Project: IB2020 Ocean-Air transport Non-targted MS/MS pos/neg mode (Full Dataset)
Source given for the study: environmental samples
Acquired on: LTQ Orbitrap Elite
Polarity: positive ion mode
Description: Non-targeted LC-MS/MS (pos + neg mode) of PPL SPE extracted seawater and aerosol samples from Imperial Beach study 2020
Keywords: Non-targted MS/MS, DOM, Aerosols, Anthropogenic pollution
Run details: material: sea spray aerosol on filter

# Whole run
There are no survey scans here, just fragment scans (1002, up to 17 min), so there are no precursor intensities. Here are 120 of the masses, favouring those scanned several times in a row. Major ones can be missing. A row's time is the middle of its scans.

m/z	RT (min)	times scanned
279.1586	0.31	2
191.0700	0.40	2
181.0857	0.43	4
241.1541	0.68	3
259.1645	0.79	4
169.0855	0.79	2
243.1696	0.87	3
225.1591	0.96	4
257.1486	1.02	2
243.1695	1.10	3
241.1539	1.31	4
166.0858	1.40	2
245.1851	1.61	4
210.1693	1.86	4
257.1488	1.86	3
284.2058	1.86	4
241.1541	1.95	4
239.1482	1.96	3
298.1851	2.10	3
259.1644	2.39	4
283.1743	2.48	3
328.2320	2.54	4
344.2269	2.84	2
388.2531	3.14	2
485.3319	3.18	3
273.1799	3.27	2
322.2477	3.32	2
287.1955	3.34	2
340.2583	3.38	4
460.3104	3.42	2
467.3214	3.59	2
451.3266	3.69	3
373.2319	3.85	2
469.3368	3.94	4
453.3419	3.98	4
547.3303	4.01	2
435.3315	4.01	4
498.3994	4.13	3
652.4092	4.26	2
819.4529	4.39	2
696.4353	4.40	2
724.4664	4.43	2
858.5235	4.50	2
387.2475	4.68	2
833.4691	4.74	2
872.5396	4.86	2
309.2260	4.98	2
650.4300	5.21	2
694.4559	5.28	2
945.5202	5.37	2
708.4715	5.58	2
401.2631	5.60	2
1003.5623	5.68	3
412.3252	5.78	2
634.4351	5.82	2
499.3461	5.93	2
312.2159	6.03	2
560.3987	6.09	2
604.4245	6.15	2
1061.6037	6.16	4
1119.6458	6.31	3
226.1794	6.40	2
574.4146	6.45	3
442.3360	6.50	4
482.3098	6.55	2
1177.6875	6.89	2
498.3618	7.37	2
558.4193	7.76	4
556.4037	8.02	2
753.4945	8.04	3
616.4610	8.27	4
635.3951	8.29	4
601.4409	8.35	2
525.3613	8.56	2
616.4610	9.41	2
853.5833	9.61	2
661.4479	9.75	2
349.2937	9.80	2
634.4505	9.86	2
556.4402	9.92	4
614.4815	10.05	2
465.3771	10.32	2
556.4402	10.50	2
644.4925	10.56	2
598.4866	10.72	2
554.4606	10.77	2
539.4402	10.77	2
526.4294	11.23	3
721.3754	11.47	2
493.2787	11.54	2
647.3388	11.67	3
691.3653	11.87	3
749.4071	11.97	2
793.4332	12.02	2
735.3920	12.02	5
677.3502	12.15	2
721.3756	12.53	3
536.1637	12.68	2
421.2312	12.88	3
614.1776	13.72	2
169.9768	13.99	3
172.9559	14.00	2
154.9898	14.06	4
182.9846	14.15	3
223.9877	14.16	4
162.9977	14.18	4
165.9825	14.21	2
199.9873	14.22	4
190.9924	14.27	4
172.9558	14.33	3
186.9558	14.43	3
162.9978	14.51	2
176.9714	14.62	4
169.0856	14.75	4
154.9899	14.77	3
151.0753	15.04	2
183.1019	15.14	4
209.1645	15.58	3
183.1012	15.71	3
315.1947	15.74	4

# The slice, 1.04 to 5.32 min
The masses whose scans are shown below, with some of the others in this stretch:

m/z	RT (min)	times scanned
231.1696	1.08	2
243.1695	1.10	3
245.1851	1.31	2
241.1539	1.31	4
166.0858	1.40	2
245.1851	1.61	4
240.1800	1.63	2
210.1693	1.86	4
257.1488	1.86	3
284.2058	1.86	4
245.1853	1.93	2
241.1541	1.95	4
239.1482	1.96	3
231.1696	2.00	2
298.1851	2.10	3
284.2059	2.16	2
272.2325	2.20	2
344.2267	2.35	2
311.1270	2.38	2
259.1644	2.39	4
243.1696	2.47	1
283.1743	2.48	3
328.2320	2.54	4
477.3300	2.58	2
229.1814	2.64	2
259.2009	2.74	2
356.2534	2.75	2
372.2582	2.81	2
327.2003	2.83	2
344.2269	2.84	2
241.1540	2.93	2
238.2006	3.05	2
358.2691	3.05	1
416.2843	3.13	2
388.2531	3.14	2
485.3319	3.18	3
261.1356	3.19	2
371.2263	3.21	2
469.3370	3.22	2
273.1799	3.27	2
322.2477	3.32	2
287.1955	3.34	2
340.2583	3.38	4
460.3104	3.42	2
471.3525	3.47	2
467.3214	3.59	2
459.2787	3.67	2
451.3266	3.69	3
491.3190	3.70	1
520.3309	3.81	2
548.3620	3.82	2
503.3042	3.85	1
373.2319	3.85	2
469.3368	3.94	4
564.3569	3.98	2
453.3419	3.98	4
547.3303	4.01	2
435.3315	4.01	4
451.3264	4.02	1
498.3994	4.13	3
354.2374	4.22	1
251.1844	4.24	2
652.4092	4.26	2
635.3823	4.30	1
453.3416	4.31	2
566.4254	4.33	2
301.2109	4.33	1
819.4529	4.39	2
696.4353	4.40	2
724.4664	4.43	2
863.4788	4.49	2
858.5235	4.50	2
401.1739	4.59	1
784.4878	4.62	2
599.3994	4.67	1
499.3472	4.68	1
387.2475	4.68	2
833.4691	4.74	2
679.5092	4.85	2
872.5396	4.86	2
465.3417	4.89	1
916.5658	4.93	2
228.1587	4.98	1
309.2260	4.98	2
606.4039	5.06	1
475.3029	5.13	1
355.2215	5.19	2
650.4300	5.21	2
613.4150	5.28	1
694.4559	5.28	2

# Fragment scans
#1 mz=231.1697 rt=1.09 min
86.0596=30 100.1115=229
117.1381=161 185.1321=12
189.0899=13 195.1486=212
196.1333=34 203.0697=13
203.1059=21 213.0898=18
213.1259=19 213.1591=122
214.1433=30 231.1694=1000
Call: Tentatively 5-(6-aminohexylamino)-5-oxopentanoic acid, NCCCCCCNC(=O)CCCC(=O)O (C11H22N2O3, [M+H]+). Estimated probability 0.70. Likely class: Fatty Acyls.
Fragment ions:
m/z 231.1694 C11H23N2O3+ precursor
m/z 214.1433 C11H20NO3+
m/z 213.1591 C11H21N2O2+
m/z 196.1333 C11H18NO2+
m/z 195.1486 C11H19N2O+
m/z 117.1381 C6H17N2+
m/z 100.1115 C6H14N+
m/z 86.0596 C4H8NO+
Candidates for C11H22N2O3 [M+H]+, with the chance of each:
5-(6-aminohexylamino)-5-oxopentanoic acid, NCCCCCCNC(=O)CCCC(=O)O, p=0.70
other, p=0.30

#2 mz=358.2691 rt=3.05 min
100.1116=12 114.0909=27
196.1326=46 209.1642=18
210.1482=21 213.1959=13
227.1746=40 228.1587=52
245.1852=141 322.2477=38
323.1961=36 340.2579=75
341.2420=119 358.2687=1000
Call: [M+H]+ of C18H35N3O4, probably 6-[6-(6-aminohexanoylamino)hexanoylamino]hexanoic acid, NCCCCCC(=O)NCCCCCC(=O)NCCCCCC(=O)O. Estimated probability 0.75.
Fragment ions:
m/z 358.2687 C18H36N3O4+ precursor
m/z 341.2420 C18H33N2O4+
m/z 340.2579 C18H34N3O3+
m/z 322.2477 C18H32N3O2+
m/z 245.1852 C12H25N2O3+ from *NCCCCCC(=O)NCCCCCC(=O)O
m/z 228.1587 C12H22NO3+ from *CCCCCC(=O)NCCCCCC(=O)O
m/z 227.1746 C12H23N2O2+ from *C(=O)CCCCCNC(=O)CCCCCN
m/z 213.1959 C12H25N2O+
m/z 210.1482 C12H20NO2+
m/z 209.1642 C12H21N2O+
m/z 196.1326 C11H18NO2+
m/z 114.0909 C6H12NO+ from *C(=O)CCCCCN
m/z 100.1116 C6H14N+
Candidates for C18H35N3O4 [M+H]+, with the chance of each:
6-[6-(6-aminohexanoylamino)hexanoylamino]hexanoic acid, NCCCCCC(=O)NCCCCCC(=O)NCCCCCC(=O)O, p=0.75
other, p=0.25

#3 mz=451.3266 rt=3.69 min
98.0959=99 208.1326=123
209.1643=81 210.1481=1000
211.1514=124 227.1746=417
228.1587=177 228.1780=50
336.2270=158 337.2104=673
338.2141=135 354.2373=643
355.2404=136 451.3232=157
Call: Likely formula C24H42N4O4 ([M+H]+, ion C24H43N4O4+). Estimated probability 0.85. Likely class: Lactams.
Fragment ions:
m/z 451.3232 C24H43N4O4+ precursor
m/z 354.2373 C18H32N3O4+
m/z 337.2104 C18H29N2O4+
m/z 336.2270 C18H30N3O3+
m/z 228.1587 C12H22NO3+
m/z 227.1746 C12H23N2O2+
m/z 210.1481 C12H20NO2+
m/z 209.1643 C12H21N2O+
m/z 208.1326 C12H18NO2+
m/z 98.0959 C6H12N+
Candidates for C24H42N4O4 [M+H]+, with the chance of each:
O=C1CCCCC(=O)NCCCCCCNC(=O)CCCCC(=O)NCCCCC=CN1 (in silico), p=0.15
other, p=0.85

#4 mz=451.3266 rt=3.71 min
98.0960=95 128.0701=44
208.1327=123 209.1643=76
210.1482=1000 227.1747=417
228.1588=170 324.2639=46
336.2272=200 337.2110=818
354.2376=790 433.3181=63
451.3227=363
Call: Likely formula C24H42N4O4 ([M+H]+, ion C24H43N4O4+). Estimated probability 0.85. Likely class: Lactams.
Fragment ions:
m/z 451.3227 C24H43N4O4+ precursor
m/z 354.2376 C18H32N3O4+
m/z 337.2110 C18H29N2O4+
m/z 336.2272 C18H30N3O3+
m/z 324.2639 C18H34N3O2+
m/z 228.1588 C12H22NO3+
m/z 227.1747 C12H23N2O2+
m/z 210.1482 C12H20NO2+
m/z 209.1643 C12H21N2O+
m/z 208.1327 C12H18NO2+
m/z 128.0701 C6H10NO2+
m/z 98.0960 C6H12N+
Candidates for C24H42N4O4 [M+H]+, with the chance of each:
O=C1CCCCC(=O)NCCCCCCNC(=O)CCCCC(=O)NCCCCC=CN1 (in silico), p=0.15
other, p=0.85

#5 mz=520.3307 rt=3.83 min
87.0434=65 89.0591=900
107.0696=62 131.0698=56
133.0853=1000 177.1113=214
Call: [M+NH4]+, C22H46O12, C(COCCOCCOCCOCCOCCOCCO)OCCOCCOCCOCCO, undecaethylene glycol [level 2].
Fragment ions:
m/z 177.1113 C8H17O4+ from *CCOCCOCCOCCO
m/z 133.0853 C6H13O3+ from *CCOCCOCCO
m/z 131.0698 C6H11O3+
m/z 89.0591 C4H9O2+ from *CCOCCO
m/z 87.0434 C4H7O2+

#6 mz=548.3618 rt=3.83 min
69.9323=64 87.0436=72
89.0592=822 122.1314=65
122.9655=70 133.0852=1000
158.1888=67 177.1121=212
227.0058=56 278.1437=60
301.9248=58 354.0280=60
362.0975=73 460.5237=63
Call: Likely formula C24H50O12 ([M+NH4]+, ion C24H54NO12+). Estimated probability 0.91. Likely class: Organooxygen compounds.
Fragment ions:
m/z 177.1121 C8H17O4+
m/z 158.1888 C10H24N+
m/z 133.0852 C6H13O3+
m/z 89.0592 C4H9O2+
m/z 87.0436 C4H7O2+
Candidates for C24H50O12 [M+NH4]+, with the chance of each:
CCOCCOCCOCCOCCOCCOCCOCCOCCOCCOCCOCCO (in silico), p=0.13
other, p=0.87

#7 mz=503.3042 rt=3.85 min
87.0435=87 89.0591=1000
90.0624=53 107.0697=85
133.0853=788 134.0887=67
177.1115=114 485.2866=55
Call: Elutes with scan 5, and the two masses fit one molecule, C22H46O12, as [M+NH4]+ there and [M+H]+ here. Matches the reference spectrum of undecaethylene glycol. Formula C22H46O12, ion [M+H]+, structure OCCOCCOCCOCCOCCOCCOCCOCCOCCOCCOCCO. (Organic oxygen compounds > Organooxygen compounds).
Fragment ions:
m/z 177.1115 C8H17O4+ from *CCOCCOCCOCCO
m/z 133.0853 C6H13O3+ from *CCOCCOCCO
m/z 107.0697 C4H11O3+ from *OCCOCCO
m/z 89.0591 C4H9O2+ from *CCOCCO
m/z 87.0435 C4H7O2+

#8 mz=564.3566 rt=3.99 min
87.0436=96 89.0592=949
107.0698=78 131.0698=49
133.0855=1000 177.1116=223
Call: [M+NH4]+ of C24H50O13. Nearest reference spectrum dodecaethylene glycol, OCCOCCOCCOCCOCCOCCOCCOCCOCCOCCOCCOCCO; the fit is partial, so an isomer is as likely.
Fragment ions:
m/z 177.1116 C8H17O4+
m/z 133.0855 C6H13O3+
m/z 131.0698 C6H11O3+
m/z 89.0592 C4H9O2+
m/z 87.0436 C4H7O2+

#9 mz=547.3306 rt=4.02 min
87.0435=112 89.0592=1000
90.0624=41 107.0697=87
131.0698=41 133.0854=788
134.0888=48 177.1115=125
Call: Comes out with scan 8, and the two masses fit one molecule, C24H50O13, as [M+NH4]+ there and [M+H]+ here. [M+H]+ of C24H50O13, probably dodecaethylene glycol, OCCOCCOCCOCCOCCOCCOCCOCCOCCOCCOCCOCCO. Estimated probability 0.84.
Fragment ions:
m/z 177.1115 C8H17O4+ from *CCOCCOCCOCCO
m/z 133.0854 C6H13O3+ from *CCOCCOCCO
m/z 131.0698 C6H11O3+
m/z 107.0697 C4H11O3+ from *OCCOCCO
m/z 89.0592 C4H9O2+ from *CCOCCO
m/z 87.0435 C4H7O2+
Candidates for C24H50O13 [M+H]+, with the chance of each:
dodecaethylene glycol, OCCOCCOCCOCCOCCOCCOCCOCCOCCOCCOCCOCCO, p=0.84
other, p=0.16

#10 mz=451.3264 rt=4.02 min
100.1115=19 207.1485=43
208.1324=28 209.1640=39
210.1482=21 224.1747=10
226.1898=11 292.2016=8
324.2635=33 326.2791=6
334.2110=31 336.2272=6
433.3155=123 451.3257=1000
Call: Likely formula C24H42N4O4 ([M+H]+, ion C24H43N4O4+). Estimated probability 0.88. Likely class: Lactams.
Fragment ions:
m/z 451.3257 C24H43N4O4+ precursor
m/z 433.3155 C24H41N4O3+
m/z 336.2272 C18H30N3O3+
m/z 334.2110 C18H28N3O3+
m/z 326.2791 C18H36N3O2+
m/z 324.2635 C18H34N3O2+
m/z 292.2016 C16H26N3O2+
m/z 226.1898 C12H24N3O+
m/z 224.1747 C12H22N3O+
m/z 210.1482 C12H20NO2+
m/z 209.1640 C12H21N2O+
m/z 208.1324 C12H18NO2+
m/z 207.1485 C12H19N2O+
m/z 100.1115 C6H14N+
Candidates for C24H42N4O4 [M+H]+, with the chance of each:
O=C1CCCCC(=O)NCCCCCCNC(=O)CCCCC(=O)NCCCCC=CN1 (in silico), p=0.17
other, p=0.83

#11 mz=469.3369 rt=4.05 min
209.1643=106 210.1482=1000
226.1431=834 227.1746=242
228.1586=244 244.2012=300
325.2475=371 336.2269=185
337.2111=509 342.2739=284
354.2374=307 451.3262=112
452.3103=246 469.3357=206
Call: Likely formula C24H44N4O5 ([M+H]+, ion C24H45N4O5+). Estimated probability 0.97.
Fragment ions:
m/z 469.3357 C24H45N4O5+ precursor
m/z 452.3103 C24H42N3O5+
m/z 451.3262 C24H43N4O4+
m/z 354.2374 C18H32N3O4+
m/z 342.2739 C18H36N3O3+
m/z 337.2111 C18H29N2O4+
m/z 336.2269 C18H30N3O3+
m/z 325.2475 C18H33N2O3+
m/z 244.2012 C12H26N3O2+
m/z 228.1586 C12H22NO3+
m/z 227.1746 C12H23N2O2+
m/z 226.1431 C12H20NO3+
m/z 210.1482 C12H20NO2+
m/z 209.1643 C12H21N2O+

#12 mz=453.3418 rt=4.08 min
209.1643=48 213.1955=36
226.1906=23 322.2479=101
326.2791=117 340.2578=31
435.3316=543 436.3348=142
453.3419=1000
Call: Ion formula C24H45N4O4+; adduct and structure open. Estimated probability 0.98.
Fragment ions:
m/z 453.3419 C24H45N4O4+ precursor
m/z 435.3316 C24H43N4O3+
m/z 340.2578 C18H34N3O3+
m/z 326.2791 C18H36N3O2+
m/z 322.2479 C18H32N3O2+
m/z 226.1906 C12H24N3O+
m/z 213.1955 C12H25N2O+
m/z 209.1643 C12H21N2O+

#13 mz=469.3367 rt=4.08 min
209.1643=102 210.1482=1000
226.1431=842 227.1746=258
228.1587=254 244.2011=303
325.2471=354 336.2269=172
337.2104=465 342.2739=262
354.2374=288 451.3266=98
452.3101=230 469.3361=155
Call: Likely formula C24H44N4O5 ([M+H]+, ion C24H45N4O5+). Estimated probability 0.97. Likely class: Fatty Acyls.
Fragment ions:
m/z 469.3361 C24H45N4O5+ precursor
m/z 452.3101 C24H42N3O5+
m/z 451.3266 C24H43N4O4+
m/z 354.2374 C18H32N3O4+
m/z 342.2739 C18H36N3O3+
m/z 337.2104 C18H29N2O4+
m/z 336.2269 C18H30N3O3+
m/z 325.2471 C18H33N2O3+
m/z 244.2011 C12H26N3O2+
m/z 228.1587 C12H22NO3+
m/z 227.1746 C12H23N2O2+
m/z 226.1431 C12H20NO3+
m/z 210.1482 C12H20NO2+
m/z 209.1643 C12H21N2O+

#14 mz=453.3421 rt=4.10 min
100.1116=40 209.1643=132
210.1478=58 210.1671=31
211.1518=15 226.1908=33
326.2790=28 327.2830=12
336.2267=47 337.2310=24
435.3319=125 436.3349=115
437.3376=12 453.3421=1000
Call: Ion formula C24H45N4O4+; adduct and structure open. Estimated probability 1.00. Likely class: Lactams.
Fragment ions:
m/z 453.3421 C24H45N4O4+ precursor
m/z 435.3319 C24H43N4O3+
m/z 336.2267 C18H30N3O3+
m/z 326.2790 C18H36N3O2+
m/z 226.1908 C12H24N3O+
m/z 210.1478 C12H20NO2+
m/z 209.1643 C12H21N2O+
m/z 100.1116 C6H14N+

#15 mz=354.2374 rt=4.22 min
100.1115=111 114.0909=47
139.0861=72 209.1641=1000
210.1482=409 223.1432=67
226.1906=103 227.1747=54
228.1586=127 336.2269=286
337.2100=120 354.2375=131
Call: Ion formula C18H32N3O4+; adduct and structure open. Estimated probability 0.99.
Fragment ions:
m/z 354.2375 C18H32N3O4+ precursor
m/z 337.2100 C18H29N2O4+
m/z 336.2269 C18H30N3O3+
m/z 228.1586 C12H22NO3+
m/z 227.1747 C12H23N2O2+
m/z 226.1906 C12H24N3O+
m/z 223.1432 C12H19N2O2+
m/z 210.1482 C12H20NO2+
m/z 209.1641 C12H21N2O+
m/z 139.0861 C7H11N2O+
m/z 114.0909 C6H12NO+
m/z 100.1115 C6H14N+

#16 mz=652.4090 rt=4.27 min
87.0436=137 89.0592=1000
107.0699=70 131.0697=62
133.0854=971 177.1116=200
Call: Formula C28H58O15, ion [M+NH4]+. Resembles HO-PEG14-OH (O(CCOCCOCCOCCOCCOCCO)CCOCCOCCOCCOCCOCCOCCOCCO) but not peak for peak; possibly an isomer.
Fragment ions:
m/z 177.1116 C8H17O4+
m/z 133.0854 C6H13O3+
m/z 131.0697 C6H11O3+
m/z 89.0592 C4H9O2+
m/z 87.0436 C4H7O2+

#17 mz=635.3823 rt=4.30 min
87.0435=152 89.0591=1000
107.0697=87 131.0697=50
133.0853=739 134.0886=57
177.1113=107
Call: Elutes with scan 16, and the two masses fit one molecule, C28H58O15, as [M+NH4]+ there and [M+H]+ here. [M+H]+ of C28H58O15, probably HO-PEG14-OH, OCCOCCOCCOCCOCCOCCOCCOCCOCCOCCOCCOCCOCCOCCO. Estimated probability 0.72.
Fragment ions:
m/z 177.1113 C8H17O4+ from *CCOCCOCCOCCO
m/z 133.0853 C6H13O3+ from *CCOCCOCCO
m/z 131.0697 C6H11O3+
m/z 107.0697 C4H11O3+ from *OCCOCCO
m/z 89.0591 C4H9O2+ from *CCOCCO
m/z 87.0435 C4H7O2+
Candidates for C28H58O15 [M+H]+, with the chance of each:
HO-PEG14-OH, OCCOCCOCCOCCOCCOCCOCCOCCOCCOCCOCCOCCOCCOCCO, p=0.72
other, p=0.28

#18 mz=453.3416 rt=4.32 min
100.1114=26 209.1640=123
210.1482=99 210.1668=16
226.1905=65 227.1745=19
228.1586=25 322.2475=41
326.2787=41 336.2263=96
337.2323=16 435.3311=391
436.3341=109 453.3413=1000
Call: Ion formula C24H45N4O4+; adduct and structure open. Estimated probability 1.00. Likely class: Lactams.
Fragment ions:
m/z 453.3413 C24H45N4O4+ precursor
m/z 435.3311 C24H43N4O3+
m/z 336.2263 C18H30N3O3+
m/z 326.2787 C18H36N3O2+
m/z 322.2475 C18H32N3O2+
m/z 228.1586 C12H22NO3+
m/z 227.1745 C12H23N2O2+
m/z 226.1905 C12H24N3O+
m/z 210.1482 C12H20NO2+
m/z 209.1640 C12H21N2O+
m/z 100.1114 C6H14N+

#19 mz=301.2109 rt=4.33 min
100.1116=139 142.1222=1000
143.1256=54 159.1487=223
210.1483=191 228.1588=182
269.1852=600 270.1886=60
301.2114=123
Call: Likely formula C15H28N2O4 ([M+H]+, ion C15H29N2O4+). Estimated probability 0.99. Likely class: Fatty Acyls.
Fragment ions:
m/z 301.2114 C15H29N2O4+ precursor
m/z 269.1852 C14H25N2O3+
m/z 228.1588 C12H22NO3+
m/z 210.1483 C12H20NO2+
m/z 159.1487 C8H19N2O+
m/z 142.1222 C8H16NO+
m/z 100.1116 C6H14N+
Candidates for C15H28N2O4 [M+H]+, with the chance of each:
CC(=O)NCCCCCCNC(=O)CCCCCC(=O)O (in silico), p=0.06
COC(=O)CCCCC(=O)NCCCCCCNC(C)=O (in silico), p=0.06
other, p=0.88

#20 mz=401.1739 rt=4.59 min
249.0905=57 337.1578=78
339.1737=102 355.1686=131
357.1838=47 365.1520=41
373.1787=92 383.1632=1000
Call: Losses from the precursor: H2O to 383.1632, CH2O2 to 355.1686. Ranked ion formulas (unconfirmed): C26H25O4+ 0.87. Under C26H25O4+: peaks explained: 383.1632 C26H23O3+, 373.1787 C25H25O3+, 365.1520 C26H21O2+, 357.1838 C25H25O2+, 355.1686 C25H23O2+, 339.1737 C25H23O+, 337.1578 C25H21O+, 249.0905 C17H13O2+.

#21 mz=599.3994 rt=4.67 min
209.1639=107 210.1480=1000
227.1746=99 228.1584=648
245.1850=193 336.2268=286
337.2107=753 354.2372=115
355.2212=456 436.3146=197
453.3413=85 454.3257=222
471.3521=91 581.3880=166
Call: Likely formula C30H54N4O8 ([M+H]+, ion C30H55N4O8+). Estimated probability 0.98.
Fragment ions:
m/z 581.3880 C30H53N4O7+
m/z 471.3521 C24H47N4O5+
m/z 454.3257 C24H44N3O5+
m/z 453.3413 C24H45N4O4+
m/z 436.3146 C24H42N3O4+
m/z 355.2212 C18H31N2O5+
m/z 354.2372 C18H32N3O4+
m/z 337.2107 C18H29N2O4+
m/z 336.2268 C18H30N3O3+
m/z 245.1850 C12H25N2O3+
m/z 228.1584 C12H22NO3+
m/z 227.1746 C12H23N2O2+
m/z 210.1480 C12H20NO2+
m/z 209.1639 C12H21N2O+
Candidates for C30H54N4O8 [M+H]+, with the chance of each:
O=C(O)CCCCC(=O)NCCCCCCNC(=O)CCCCC(=O)NCCCCCCNC(=O)CCCCC(=O)O (in silico), p=0.10
other, p=0.90

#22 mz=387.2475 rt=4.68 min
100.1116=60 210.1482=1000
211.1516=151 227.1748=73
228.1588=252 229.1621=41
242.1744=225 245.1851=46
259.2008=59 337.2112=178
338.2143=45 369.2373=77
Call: Likely formula C19H34N2O6 ([M+H]+, ion C19H35N2O6+). Estimated probability 0.97.
Fragment ions:
m/z 369.2373 C19H33N2O5+
m/z 337.2112 C18H29N2O4+
m/z 259.2008 C13H27N2O3+
m/z 245.1851 C12H25N2O3+
m/z 242.1744 C13H24NO3+
m/z 228.1588 C12H22NO3+
m/z 227.1748 C12H23N2O2+
m/z 210.1482 C12H20NO2+
m/z 100.1116 C6H14N+

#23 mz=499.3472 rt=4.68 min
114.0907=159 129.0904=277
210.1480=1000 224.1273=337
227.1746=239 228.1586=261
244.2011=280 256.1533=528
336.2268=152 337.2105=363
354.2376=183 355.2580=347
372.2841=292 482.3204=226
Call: Likely formula C25H46N4O6 ([M+H]+, ion C25H47N4O6+). Estimated probability 0.97. Likely class: Fatty Acyls.
Fragment ions:
m/z 482.3204 C25H44N3O6+
m/z 372.2841 C19H38N3O4+
m/z 355.2580 C19H35N2O4+
m/z 354.2376 C18H32N3O4+
m/z 337.2105 C18H29N2O4+
m/z 336.2268 C18H30N3O3+
m/z 256.1533 C13H22NO4+
m/z 244.2011 C12H26N3O2+
m/z 228.1586 C12H22NO3+
m/z 227.1746 C12H23N2O2+
m/z 224.1273 C12H18NO3+
m/z 210.1480 C12H20NO2+
m/z 129.0904 C7H13O2+
m/z 114.0907 C6H12NO+

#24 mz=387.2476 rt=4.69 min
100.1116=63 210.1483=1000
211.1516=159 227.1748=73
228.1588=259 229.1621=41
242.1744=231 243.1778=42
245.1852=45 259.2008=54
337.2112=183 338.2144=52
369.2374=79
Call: Likely formula C19H34N2O6 ([M+H]+, ion C19H35N2O6+). Estimated probability 0.97.
Fragment ions:
m/z 369.2374 C19H33N2O5+
m/z 337.2112 C18H29N2O4+
m/z 259.2008 C13H27N2O3+
m/z 245.1852 C12H25N2O3+
m/z 242.1744 C13H24NO3+
m/z 228.1588 C12H22NO3+
m/z 227.1748 C12H23N2O2+
m/z 210.1483 C12H20NO2+
m/z 100.1116 C6H14N+

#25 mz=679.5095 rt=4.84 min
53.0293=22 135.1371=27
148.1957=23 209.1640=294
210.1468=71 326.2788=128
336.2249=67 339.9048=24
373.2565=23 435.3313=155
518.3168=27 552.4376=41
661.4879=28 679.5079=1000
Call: Tentatively O=C1CCCCC(=O)NCCCCCCNC(=O)CCCCC(=O)NCCCCCCNC(=O)CCCCC(=O)NCCCCCCN1 (C36H66N6O6, [M+H]+). Estimated probability 0.55.
Fragment ions:
m/z 679.5079 C36H67N6O6+ precursor
m/z 435.3313 C24H43N4O3+
m/z 373.2565 C20H37O6+
m/z 326.2788 C18H36N3O2+
m/z 210.1468 C10H18N4O+•
m/z 209.1640 C12H21N2O+
Candidates for C36H66N6O6 [M+H]+, with the chance of each:
O=C1CCCCC(=O)NCCCCCCNC(=O)CCCCC(=O)NCCCCCCNC(=O)CCCCC(=O)NCCCCCCN1, p=0.55
O=C1CCCCCNC(=O)CCCCCNC(=O)CCCCCNC(=O)CCCCCNC(=O)CCCCCNC(=O)CCCCCN1, p=0.06
other, p=0.39

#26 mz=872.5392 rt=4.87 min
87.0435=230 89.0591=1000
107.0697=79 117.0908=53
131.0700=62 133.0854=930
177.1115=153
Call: [M+NH4]+ of C38H78O20, probably OCCOCCOCCOCCOCCOCCOCCOCCOCCOCCOCCOCCOCCOCCOCCOCCOCCOCCOCCO. Estimated probability 0.73. Likely class: Organooxygen compounds.
Fragment ions:
m/z 177.1115 C8H17O4+ from *CCOCCOCCOCCO
m/z 133.0854 C6H13O3+ from *CCOCCOCCO
m/z 131.0700 C6H11O3+
m/z 117.0908 C6H13O2+
m/z 107.0697 C4H11O3+ from *OCCOCCO
m/z 89.0591 C4H9O2+ from *CCOCCO
m/z 87.0435 C4H7O2+
Candidates for C38H78O20 [M+NH4]+, with the chance of each:
OCCOCCOCCOCCOCCOCCOCCOCCOCCOCCOCCOCCOCCOCCOCCOCCOCCOCCOCCO, p=0.73
other, p=0.27

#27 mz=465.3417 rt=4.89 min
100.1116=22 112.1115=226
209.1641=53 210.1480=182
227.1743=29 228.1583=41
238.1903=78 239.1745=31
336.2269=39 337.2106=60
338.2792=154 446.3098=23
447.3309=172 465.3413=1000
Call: Ion formula C25H45N4O4+; adduct and structure open. Estimated probability 0.97.
Fragment ions:
m/z 465.3413 C25H45N4O4+ precursor
m/z 447.3309 C25H43N4O3+
m/z 338.2792 C19H36N3O2+
m/z 337.2106 C18H29N2O4+
m/z 336.2269 C18H30N3O3+
m/z 239.1745 C13H23N2O2+
m/z 238.1903 C13H24N3O+
m/z 228.1583 C12H22NO3+
m/z 227.1743 C12H23N2O2+
m/z 210.1480 C12H20NO2+
m/z 209.1641 C12H21N2O+
m/z 112.1115 C7H14N+
m/z 100.1116 C6H14N+

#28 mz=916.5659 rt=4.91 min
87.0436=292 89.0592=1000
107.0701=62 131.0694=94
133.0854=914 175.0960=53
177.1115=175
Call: [M+NH4]+ of C40H82O21, probably OCCOCCOCCOCCOCCOCCOCCOCCOCCOCCOCCOCCOCCOCCOCCOCCOCCOCCOCCOCCO. Estimated probability 0.77. Likely class: Organooxygen compounds.
Fragment ions:
m/z 177.1115 C8H17O4+ from *CCOCCOCCOCCO
m/z 175.0960 C8H15O4+
m/z 133.0854 C6H13O3+ from *CCOCCOCCO
m/z 131.0694 C6H11O3+
m/z 107.0701 C4H11O3+ from *OCCOCCO
m/z 89.0592 C4H9O2+ from *CCOCCO
m/z 87.0436 C4H7O2+
Candidates for C40H82O21 [M+NH4]+, with the chance of each:
OCCOCCOCCOCCOCCOCCOCCOCCOCCOCCOCCOCCOCCOCCOCCOCCOCCOCCOCCOCCO, p=0.77
other, p=0.23

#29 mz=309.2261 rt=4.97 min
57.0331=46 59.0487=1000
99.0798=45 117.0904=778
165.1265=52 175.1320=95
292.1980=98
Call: Ion formula C15H33O6+; adduct and structure open. Possibly formed in the source. Estimated probability 1.00.
Fragment ions:
m/z 175.1320 C9H19O3+
m/z 165.1265 C11H17O+
m/z 117.0904 C6H13O2+
m/z 99.0798 C6H11O+
m/z 59.0487 C3H7O+
m/z 57.0331 C3H5O+

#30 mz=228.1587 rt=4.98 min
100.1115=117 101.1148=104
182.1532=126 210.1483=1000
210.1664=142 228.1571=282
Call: Likely formula C12H21NO3 ([M+H]+, ion C12H22NO3+). Estimated probability 0.89.
Fragment ions:
m/z 228.1571 C12H22NO3+ precursor
m/z 210.1483 C12H20NO2+
m/z 182.1532 C11H20NO+
m/z 100.1115 C6H14N+

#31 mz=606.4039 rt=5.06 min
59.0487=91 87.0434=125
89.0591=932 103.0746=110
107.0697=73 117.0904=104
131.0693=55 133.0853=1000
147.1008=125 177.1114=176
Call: Likely formula C27H56O13 ([M+NH4]+, ion C27H60NO13+). Estimated probability 0.99. Likely class: Organooxygen compounds.
Fragment ions:
m/z 177.1114 C8H17O4+
m/z 147.1008 C7H15O3+
m/z 133.0853 C6H13O3+
m/z 131.0693 C6H11O3+
m/z 117.0904 C6H13O2+
m/z 107.0697 C4H11O3+
m/z 103.0746 C5H11O2+
m/z 89.0591 C4H9O2+
m/z 87.0434 C4H7O2+
m/z 59.0487 C3H7O+

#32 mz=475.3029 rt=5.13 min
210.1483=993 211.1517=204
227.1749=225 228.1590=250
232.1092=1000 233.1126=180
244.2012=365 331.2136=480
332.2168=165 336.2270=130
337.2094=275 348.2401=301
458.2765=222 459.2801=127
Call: Losses from the precursor: NH3 to 458.2765. Ranked ion formulas (unconfirmed): C27H40N4NaO2+ 0.32.

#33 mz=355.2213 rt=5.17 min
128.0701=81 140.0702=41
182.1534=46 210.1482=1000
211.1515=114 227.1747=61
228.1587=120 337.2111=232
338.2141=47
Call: Likely formula C18H30N2O5 ([M+H]+, ion C18H31N2O5+). Estimated probability 0.70.
Fragment ions:
m/z 337.2111 C18H29N2O4+
m/z 228.1587 C12H22NO3+
m/z 227.1747 C12H23N2O2+
m/z 210.1482 C12H20NO2+
m/z 182.1534 C11H20NO+
m/z 140.0702 C7H10NO2+
m/z 128.0701 C6H10NO2+

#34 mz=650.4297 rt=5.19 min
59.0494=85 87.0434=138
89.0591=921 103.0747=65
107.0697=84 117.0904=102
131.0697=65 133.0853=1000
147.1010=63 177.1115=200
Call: Likely formula C29H60O14 ([M+NH4]+, ion C29H64NO14+). Estimated probability 0.92. Likely class: Organooxygen compounds.
Fragment ions:
m/z 177.1115 C8H17O4+
m/z 147.1010 C7H15O3+
m/z 133.0853 C6H13O3+
m/z 131.0697 C6H11O3+
m/z 117.0904 C6H13O2+
m/z 107.0697 C4H11O3+
m/z 103.0747 C5H11O2+
m/z 89.0591 C4H9O2+
m/z 87.0434 C4H7O2+
m/z 59.0494 C3H7O+

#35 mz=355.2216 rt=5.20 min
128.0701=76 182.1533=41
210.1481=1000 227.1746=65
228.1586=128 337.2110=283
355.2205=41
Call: Likely formula C18H30N2O5 ([M+H]+, ion C18H31N2O5+). Estimated probability 0.70.
Fragment ions:
m/z 355.2205 C18H31N2O5+ precursor
m/z 337.2110 C18H29N2O4+
m/z 228.1586 C12H22NO3+
m/z 227.1746 C12H23N2O2+
m/z 210.1481 C12H20NO2+
m/z 182.1533 C11H20NO+
m/z 128.0701 C6H10NO2+

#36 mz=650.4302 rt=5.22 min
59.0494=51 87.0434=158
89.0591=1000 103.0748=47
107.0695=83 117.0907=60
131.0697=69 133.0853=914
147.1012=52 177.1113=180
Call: Likely formula C29H60O14 ([M+NH4]+, ion C29H64NO14+). Estimated probability 0.92. Likely class: Organooxygen compounds.
Fragment ions:
m/z 177.1113 C8H17O4+
m/z 147.1012 C7H15O3+
m/z 133.0853 C6H13O3+
m/z 131.0697 C6H11O3+
m/z 117.0907 C6H13O2+
m/z 107.0695 C4H11O3+
m/z 103.0748 C5H11O2+
m/z 89.0591 C4H9O2+
m/z 87.0434 C4H7O2+
m/z 59.0494 C3H7O+

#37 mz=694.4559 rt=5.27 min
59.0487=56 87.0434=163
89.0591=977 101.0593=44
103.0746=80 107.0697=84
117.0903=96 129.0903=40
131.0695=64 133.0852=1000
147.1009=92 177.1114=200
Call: Likely formula C31H64O15 ([M+NH4]+, ion C31H68NO15+). Estimated probability 0.85. Likely class: Organooxygen compounds.
Fragment ions:
m/z 177.1114 C8H17O4+
m/z 147.1009 C7H15O3+
m/z 133.0852 C6H13O3+
m/z 131.0695 C6H11O3+
m/z 129.0903 C7H13O2+
m/z 117.0903 C6H13O2+
m/z 107.0697 C4H11O3+
m/z 103.0746 C5H11O2+
m/z 101.0593 C5H9O2+
m/z 89.0591 C4H9O2+
m/z 87.0434 C4H7O2+
m/z 59.0487 C3H7O+

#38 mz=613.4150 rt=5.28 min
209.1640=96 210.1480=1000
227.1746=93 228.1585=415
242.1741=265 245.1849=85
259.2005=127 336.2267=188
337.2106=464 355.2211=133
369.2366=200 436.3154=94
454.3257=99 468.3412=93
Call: Likely formula C31H56N4O8 ([M+H]+, ion C31H57N4O8+). Estimated probability 0.89. Likely class: Fatty Acyls.
Fragment ions:
m/z 468.3412 C25H46N3O5+
m/z 454.3257 C24H44N3O5+
m/z 436.3154 C24H42N3O4+
m/z 369.2366 C19H33N2O5+
m/z 355.2211 C18H31N2O5+
m/z 337.2106 C18H29N2O4+
m/z 336.2267 C18H30N3O3+
m/z 259.2005 C13H27N2O3+
m/z 245.1849 C12H25N2O3+
m/z 242.1741 C13H24NO3+
m/z 228.1585 C12H22NO3+
m/z 227.1746 C12H23N2O2+
m/z 210.1480 C12H20NO2+
m/z 209.1640 C12H21N2O+

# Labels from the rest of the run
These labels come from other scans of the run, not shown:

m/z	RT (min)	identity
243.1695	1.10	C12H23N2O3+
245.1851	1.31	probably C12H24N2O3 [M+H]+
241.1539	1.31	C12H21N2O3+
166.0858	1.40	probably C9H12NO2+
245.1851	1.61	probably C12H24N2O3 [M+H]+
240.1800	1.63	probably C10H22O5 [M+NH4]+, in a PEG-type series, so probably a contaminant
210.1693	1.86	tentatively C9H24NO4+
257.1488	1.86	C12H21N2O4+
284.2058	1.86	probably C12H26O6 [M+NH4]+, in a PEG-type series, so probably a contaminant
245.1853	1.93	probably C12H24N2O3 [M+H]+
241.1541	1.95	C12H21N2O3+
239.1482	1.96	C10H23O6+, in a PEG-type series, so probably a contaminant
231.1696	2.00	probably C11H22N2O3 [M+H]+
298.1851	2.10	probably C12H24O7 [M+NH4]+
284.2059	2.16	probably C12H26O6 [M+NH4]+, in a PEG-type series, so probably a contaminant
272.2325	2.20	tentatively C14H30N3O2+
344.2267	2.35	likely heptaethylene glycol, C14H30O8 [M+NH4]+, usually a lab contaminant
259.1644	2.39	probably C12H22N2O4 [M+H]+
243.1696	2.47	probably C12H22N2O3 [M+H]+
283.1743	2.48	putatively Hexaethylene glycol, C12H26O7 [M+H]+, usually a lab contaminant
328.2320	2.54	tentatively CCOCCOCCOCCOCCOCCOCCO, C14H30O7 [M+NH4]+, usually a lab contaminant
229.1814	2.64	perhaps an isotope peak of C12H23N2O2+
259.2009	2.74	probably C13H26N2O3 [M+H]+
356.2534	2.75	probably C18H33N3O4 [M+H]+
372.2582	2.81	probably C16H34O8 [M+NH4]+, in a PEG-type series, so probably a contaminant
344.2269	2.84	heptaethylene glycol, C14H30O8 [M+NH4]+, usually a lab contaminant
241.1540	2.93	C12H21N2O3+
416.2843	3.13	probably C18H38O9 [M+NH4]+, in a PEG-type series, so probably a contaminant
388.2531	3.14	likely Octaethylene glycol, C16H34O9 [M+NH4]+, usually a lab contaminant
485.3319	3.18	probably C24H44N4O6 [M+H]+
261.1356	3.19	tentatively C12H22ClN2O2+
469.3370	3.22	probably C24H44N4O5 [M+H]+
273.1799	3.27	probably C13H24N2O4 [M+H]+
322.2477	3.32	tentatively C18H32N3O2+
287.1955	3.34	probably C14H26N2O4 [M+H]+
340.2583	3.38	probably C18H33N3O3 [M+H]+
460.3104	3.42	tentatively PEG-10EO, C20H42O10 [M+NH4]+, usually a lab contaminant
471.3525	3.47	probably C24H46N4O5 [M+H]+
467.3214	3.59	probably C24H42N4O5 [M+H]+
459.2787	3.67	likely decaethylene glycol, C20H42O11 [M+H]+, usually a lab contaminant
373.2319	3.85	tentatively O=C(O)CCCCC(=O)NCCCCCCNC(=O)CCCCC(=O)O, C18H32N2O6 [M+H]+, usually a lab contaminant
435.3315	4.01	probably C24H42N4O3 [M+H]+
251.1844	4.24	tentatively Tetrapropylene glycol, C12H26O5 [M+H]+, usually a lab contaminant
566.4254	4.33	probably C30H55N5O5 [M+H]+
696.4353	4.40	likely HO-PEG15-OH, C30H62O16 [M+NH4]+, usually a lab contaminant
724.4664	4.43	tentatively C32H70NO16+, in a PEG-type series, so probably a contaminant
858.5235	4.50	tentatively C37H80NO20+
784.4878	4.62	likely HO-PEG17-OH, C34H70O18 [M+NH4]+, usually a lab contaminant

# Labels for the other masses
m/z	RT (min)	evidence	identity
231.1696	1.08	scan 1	tentatively 5-(6-aminohexylamino)-5-oxopentanoic acid, C11H22N2O3 [M+H]+
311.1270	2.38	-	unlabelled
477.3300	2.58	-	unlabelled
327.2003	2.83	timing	probably [M+H]+ of the molecule that gives 344.2269 (heptaethylene glycol), usually a lab contaminant
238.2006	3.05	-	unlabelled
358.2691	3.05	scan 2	likely 6-[6-(6-aminohexanoylamino)hexanoylamino]hexanoic acid, C18H35N3O4 [M+H]+, usually a lab contaminant
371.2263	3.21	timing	probably [M+H]+ of the molecule that gives 388.2531 (likely Octaethylene glycol), usually a lab contaminant
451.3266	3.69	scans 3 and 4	probably C24H42N4O4 [M+H]+
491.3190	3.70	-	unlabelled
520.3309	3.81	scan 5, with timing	probably [M+NH4]+ of the molecule that gives 503.3042 (putatively undecaethylene glycol), usually a lab contaminant
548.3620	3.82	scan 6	probably C24H50O12 [M+NH4]+, in a PEG-type series, so probably a contaminant
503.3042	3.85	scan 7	putatively undecaethylene glycol, C22H46O12 [M+H]+, usually a lab contaminant
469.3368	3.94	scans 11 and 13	probably C24H44N4O5 [M+H]+
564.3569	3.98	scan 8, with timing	probably [M+NH4]+ of the molecule that gives 547.3303 (likely dodecaethylene glycol), usually a lab contaminant
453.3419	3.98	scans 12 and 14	C24H45N4O4+
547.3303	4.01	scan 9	likely dodecaethylene glycol, C24H50O13 [M+H]+, usually a lab contaminant
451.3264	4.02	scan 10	probably C24H42N4O4 [M+H]+
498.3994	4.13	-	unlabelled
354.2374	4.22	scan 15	C18H32N3O4+
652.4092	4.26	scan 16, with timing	probably [M+NH4]+ of the molecule that gives 635.3823 (likely HO-PEG14-OH), usually a lab contaminant
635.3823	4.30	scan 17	likely HO-PEG14-OH, C28H58O15 [M+H]+, usually a lab contaminant
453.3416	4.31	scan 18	C24H45N4O4+
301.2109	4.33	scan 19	probably C15H28N2O4 [M+H]+
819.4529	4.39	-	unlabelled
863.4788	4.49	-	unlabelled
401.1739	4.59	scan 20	unlabelled
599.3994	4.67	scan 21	probably C30H54N4O8 [M+H]+
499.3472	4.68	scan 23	probably C25H46N4O6 [M+H]+
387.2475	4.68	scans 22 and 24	probably C19H34N2O6 [M+H]+
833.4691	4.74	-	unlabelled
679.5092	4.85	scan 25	tentatively O=C1CCCCC(=O)NCCCCCCNC(=O)CCCCC(=O)NCCCCCCNC(=O)CCCCC(=O)NCCCCCCN1, C36H66N6O6 [M+H]+, usually a lab contaminant
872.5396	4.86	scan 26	likely OCCOCCOCCOCCOCCOCCOCCOCCOCCOCCOCCOCCOCCOCCOCCOCCOCCOCCOCCO, C38H78O20 [M+NH4]+, usually a lab contaminant
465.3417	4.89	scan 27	C25H45N4O4+
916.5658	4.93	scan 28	likely OCCOCCOCCOCCOCCOCCOCCOCCOCCOCCOCCOCCOCCOCCOCCOCCOCCOCCOCCOCCO, C40H82O21 [M+NH4]+, usually a lab contaminant
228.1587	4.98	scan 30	probably C12H21NO3 [M+H]+
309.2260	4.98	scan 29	C15H33O6+
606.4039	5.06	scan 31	probably C27H56O13 [M+NH4]+
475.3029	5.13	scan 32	unlabelled
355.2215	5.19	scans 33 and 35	probably C18H30N2O5 [M+H]+
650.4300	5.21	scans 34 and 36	probably C29H60O14 [M+NH4]+
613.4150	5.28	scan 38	probably C31H56N4O8 [M+H]+
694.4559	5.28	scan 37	probably C31H64O15 [M+NH4]+

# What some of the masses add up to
- At 2.84 min, 2 masses probably come from one molecule, heptaethylene glycol (C14H30O8), usually a lab contaminant: 344.2269 [M+NH4]+ and 327.2003 [M+H]+.
- At 3.14 min, 2 masses probably come from one molecule, likely Octaethylene glycol (C16H34O9), usually a lab contaminant: 388.2531 [M+NH4]+ and 371.2263 [M+H]+.
- At 3.85 min, 2 masses probably come from one molecule, putatively undecaethylene glycol (C22H46O12), usually a lab contaminant: 503.3042 [M+H]+ and 520.3309 [M+NH4]+.
- At 4.01 min, 2 masses probably come from one molecule, likely dodecaethylene glycol (C24H50O13), usually a lab contaminant: 547.3303 [M+H]+ and 564.3569 [M+NH4]+.
- At 4.30 min, 2 masses probably come from one molecule, likely HO-PEG14-OH (C28H58O15), usually a lab contaminant: 635.3823 [M+H]+ and 652.4092 [M+NH4]+.